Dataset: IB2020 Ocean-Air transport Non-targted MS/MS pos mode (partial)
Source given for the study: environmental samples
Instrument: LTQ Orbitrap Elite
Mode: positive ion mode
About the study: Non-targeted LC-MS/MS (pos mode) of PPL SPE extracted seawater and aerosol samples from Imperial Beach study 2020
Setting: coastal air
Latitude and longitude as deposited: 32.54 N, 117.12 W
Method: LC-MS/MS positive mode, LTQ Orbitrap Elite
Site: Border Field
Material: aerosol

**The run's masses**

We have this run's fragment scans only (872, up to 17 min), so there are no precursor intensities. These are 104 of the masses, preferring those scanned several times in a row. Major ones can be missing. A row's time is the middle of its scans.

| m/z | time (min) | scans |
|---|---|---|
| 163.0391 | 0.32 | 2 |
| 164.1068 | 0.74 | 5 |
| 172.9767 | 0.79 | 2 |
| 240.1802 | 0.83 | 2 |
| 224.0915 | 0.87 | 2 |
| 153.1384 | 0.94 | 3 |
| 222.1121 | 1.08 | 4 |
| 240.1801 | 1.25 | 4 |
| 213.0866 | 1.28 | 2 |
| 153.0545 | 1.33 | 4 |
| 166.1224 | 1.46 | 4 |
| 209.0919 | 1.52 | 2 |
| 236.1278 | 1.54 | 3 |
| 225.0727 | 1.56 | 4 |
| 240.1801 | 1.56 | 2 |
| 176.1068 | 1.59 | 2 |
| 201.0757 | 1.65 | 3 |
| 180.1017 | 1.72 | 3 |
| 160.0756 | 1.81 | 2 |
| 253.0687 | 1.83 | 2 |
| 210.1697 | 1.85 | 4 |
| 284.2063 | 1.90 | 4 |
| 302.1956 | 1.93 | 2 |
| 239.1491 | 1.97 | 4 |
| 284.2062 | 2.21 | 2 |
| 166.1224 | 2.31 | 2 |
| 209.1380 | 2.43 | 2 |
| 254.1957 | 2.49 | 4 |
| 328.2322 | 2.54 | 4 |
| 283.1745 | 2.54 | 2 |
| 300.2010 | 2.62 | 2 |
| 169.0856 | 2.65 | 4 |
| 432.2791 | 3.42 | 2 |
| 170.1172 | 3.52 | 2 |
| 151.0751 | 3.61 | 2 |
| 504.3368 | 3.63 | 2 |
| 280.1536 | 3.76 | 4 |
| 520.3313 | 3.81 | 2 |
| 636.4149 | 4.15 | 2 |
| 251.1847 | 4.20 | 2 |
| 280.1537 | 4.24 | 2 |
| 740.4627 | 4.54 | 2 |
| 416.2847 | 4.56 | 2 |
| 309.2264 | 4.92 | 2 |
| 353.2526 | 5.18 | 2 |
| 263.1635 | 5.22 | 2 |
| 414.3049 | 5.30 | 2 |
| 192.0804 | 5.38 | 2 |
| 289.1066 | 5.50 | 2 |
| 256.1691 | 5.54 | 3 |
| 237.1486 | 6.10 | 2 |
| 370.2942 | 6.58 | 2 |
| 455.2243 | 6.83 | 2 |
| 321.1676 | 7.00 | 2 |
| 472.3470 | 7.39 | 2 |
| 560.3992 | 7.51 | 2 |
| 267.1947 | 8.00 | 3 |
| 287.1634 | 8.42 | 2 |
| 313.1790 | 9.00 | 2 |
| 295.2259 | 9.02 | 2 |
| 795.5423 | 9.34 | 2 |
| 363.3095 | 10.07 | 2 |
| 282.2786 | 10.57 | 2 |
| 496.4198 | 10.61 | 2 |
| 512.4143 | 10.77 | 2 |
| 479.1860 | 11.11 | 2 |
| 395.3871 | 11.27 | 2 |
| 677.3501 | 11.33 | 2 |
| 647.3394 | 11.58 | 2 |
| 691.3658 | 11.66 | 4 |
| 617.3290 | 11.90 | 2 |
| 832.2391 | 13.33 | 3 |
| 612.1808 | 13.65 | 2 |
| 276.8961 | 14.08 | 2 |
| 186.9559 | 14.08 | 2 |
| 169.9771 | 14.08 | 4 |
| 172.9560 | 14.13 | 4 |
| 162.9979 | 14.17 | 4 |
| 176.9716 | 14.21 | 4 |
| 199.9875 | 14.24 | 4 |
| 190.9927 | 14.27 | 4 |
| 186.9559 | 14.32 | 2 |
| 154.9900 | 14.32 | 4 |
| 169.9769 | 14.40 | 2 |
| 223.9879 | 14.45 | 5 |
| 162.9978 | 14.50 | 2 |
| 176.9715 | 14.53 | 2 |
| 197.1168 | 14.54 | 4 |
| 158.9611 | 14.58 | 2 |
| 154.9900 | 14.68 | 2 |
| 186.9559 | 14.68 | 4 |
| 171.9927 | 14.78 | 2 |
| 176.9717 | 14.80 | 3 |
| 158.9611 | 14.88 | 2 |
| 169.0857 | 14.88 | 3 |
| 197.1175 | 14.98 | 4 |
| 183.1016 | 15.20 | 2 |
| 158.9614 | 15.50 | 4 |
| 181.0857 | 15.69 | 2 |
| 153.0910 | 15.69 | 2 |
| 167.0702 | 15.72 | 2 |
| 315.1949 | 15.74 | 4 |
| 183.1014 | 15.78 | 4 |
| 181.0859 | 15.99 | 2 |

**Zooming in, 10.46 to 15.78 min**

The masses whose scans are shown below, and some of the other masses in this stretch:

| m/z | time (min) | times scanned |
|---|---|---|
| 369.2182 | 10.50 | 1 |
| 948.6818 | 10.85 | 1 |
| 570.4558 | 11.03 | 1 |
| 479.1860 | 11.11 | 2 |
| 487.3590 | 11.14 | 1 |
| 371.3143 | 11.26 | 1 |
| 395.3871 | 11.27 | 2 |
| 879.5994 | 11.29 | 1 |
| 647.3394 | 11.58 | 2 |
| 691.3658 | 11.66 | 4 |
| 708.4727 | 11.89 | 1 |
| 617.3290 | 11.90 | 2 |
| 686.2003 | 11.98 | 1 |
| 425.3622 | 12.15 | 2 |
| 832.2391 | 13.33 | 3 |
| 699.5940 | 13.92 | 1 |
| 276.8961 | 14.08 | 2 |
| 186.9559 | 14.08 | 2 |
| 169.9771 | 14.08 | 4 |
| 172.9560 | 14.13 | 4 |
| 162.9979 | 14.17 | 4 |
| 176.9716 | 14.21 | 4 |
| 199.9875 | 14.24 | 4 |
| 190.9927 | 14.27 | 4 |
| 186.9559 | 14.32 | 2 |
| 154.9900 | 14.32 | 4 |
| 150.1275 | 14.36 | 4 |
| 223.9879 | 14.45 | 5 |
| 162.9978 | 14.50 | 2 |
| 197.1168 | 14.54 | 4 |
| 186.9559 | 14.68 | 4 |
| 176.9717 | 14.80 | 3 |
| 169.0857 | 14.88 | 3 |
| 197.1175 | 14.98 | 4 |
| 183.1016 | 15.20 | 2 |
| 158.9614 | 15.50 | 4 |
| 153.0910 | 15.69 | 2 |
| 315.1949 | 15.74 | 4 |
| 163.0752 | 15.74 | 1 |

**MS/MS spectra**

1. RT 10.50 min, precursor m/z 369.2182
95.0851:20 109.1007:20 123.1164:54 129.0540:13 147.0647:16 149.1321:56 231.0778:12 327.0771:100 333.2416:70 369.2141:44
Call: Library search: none. No confident formula. Mass differences fit HCl to 333.2416. Fragments with one fitting formula: 149.1321 C11H17+, 147.0647 C6H11O4+, 123.1164 C9H15+, 109.1007 C8H13+, 95.0851 C7H11+.

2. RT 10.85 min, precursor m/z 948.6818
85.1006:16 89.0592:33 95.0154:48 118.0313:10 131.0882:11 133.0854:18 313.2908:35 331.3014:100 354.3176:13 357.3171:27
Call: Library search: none. No confident formula. Fragments with one fitting formula: 133.0854 C6H13O3+, 89.0592 C4H9O2+, 85.1006 C6H13+. Commonly read as 133.0854 (polyethylene glycol unit), 89.0592 (polyethylene glycol unit), though other structures fit.

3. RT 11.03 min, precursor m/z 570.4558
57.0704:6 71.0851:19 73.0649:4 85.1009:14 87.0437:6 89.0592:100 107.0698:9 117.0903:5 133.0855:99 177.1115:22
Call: Assigned product ions: 177.1115 C8H17O4+, 133.0855 C6H13O3+, 89.0592 C4H9O2+. [M+NH4]+ of C29H60O9; a weak lead is CCCCCCCCCCCCCOCCOCCOCCOCCOCCOCCOCCOCCO or something close to it. Confidence 0.52. Likely class: Organooxygen compounds.
Chance of each structure for C29H60O9 [M+NH4]+:
- CCCCCCCCCCCCCOCCOCCOCCOCCOCCOCCOCCOCCO, p=26%
- CC(C)CCCCCCCCCCOCCOCCOCCOCCOCCOCCOCCOCCO, p=10%
- something else, p=64%

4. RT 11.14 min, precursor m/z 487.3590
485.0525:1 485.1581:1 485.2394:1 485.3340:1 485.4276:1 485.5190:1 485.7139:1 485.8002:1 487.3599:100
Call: The ion is C25H52NaO7+. Another ion of the same compound would help confirm this.

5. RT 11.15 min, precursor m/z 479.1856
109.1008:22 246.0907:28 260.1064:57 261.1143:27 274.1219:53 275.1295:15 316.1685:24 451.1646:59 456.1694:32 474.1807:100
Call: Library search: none. No confident formula. Fragments with one fitting formula: 109.1008 C8H13+.

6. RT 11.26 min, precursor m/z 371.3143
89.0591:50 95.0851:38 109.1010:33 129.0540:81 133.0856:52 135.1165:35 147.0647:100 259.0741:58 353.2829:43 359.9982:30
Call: Fragment formulas: 147.0647 C6H11O4+, 129.0540 C6H9O3+. Tentative composition C22H43O4+. Confidence 0.57.

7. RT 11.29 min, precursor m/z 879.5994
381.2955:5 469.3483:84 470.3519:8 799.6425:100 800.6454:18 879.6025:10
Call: Tentative composition C44H88NaO15+. Another ion of the same compound would help confirm this. Some main peaks are unassigned, so the spectrum may be mixed.

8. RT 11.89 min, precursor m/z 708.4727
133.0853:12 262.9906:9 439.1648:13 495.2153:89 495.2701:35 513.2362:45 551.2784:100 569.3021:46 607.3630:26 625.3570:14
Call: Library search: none. No confident formula. Fragments with one fitting formula: 133.0853 C6H13O3+.

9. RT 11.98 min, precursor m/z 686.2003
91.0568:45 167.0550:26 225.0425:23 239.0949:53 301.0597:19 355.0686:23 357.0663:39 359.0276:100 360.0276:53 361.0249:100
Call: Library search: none. No confident formula.

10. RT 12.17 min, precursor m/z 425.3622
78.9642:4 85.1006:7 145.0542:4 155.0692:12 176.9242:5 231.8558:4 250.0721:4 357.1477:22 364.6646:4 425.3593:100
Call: The ion is C26H49O4+. This scan alone may not settle the call.

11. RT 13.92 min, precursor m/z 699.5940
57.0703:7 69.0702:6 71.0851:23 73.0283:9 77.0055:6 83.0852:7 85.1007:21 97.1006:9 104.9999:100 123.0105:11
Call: Fragment formulas: 104.9999 C3H5O2S+, 85.1007 C6H13+, 71.0851 C5H11+. Ion C42H83O5S+, likely [M+H]+ of C42H82O5S; structure open. Confidence 0.87. Likely class: Carboxylic acids and derivatives.

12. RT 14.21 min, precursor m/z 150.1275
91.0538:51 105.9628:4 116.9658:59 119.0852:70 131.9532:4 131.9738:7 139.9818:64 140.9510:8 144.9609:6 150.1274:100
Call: Fragments: 119.0852 C9H11+, 91.0538 C7H7+. The ion is C10H16N+.

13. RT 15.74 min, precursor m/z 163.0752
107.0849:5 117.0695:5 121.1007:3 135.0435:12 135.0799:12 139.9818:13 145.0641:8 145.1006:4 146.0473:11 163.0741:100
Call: Assigned ions: 135.0799 C9H11O+, 135.0435 C8H7O2+. The ion is C10H11O2+. Confidence 1.00.

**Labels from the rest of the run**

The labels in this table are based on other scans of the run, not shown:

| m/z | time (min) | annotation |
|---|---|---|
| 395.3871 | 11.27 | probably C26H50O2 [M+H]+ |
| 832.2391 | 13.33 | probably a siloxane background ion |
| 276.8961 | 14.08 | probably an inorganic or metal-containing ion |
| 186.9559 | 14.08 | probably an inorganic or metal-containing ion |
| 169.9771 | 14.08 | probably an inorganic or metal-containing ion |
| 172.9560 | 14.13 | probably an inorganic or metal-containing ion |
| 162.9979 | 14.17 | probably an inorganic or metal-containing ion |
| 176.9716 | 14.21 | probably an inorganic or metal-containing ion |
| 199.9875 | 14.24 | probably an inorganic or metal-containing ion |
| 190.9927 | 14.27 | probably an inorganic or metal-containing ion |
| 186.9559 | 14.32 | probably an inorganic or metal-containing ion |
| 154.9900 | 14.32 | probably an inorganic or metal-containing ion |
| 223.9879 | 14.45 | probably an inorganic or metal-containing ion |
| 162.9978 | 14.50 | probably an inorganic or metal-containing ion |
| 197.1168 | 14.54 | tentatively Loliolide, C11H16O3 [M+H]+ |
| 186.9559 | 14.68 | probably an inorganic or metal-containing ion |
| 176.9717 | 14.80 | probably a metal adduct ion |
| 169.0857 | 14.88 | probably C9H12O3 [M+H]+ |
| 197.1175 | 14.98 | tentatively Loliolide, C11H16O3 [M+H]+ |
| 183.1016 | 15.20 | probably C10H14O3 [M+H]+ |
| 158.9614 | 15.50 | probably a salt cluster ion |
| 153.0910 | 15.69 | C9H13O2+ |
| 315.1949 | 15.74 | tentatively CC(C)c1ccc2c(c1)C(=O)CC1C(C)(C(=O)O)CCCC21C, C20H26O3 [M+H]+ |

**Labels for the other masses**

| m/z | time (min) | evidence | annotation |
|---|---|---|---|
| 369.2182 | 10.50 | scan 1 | unlabelled |
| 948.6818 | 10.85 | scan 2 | unlabelled |
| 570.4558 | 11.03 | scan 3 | tentatively CCCCCCCCCCCCCOCCOCCOCCOCCOCCOCCOCCOCCO or an isomer, C29H60O9 [M+NH4]+, usually a lab contaminant |
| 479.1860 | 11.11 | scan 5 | unlabelled |
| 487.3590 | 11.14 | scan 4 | probably C25H52NaO7+ |
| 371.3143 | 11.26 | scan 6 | tentatively C22H43O4+ |
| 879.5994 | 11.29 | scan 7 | tentatively C44H88NaO15+ (the spectrum may be mixed) |
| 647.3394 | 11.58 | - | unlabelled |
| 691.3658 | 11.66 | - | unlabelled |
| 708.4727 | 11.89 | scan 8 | unlabelled |
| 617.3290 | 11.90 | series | likely a PEG-type polymer or detergent, in a series with steps of C2H4O |
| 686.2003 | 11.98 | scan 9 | unlabelled |
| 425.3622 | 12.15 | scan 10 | probably C26H49O4+ |
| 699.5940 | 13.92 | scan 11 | probably C42H82O5S [M+H]+ |
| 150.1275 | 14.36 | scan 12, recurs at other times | probably C10H16N+ (perhaps background, or a peak's tail) |
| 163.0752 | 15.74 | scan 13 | C10H11O2+ |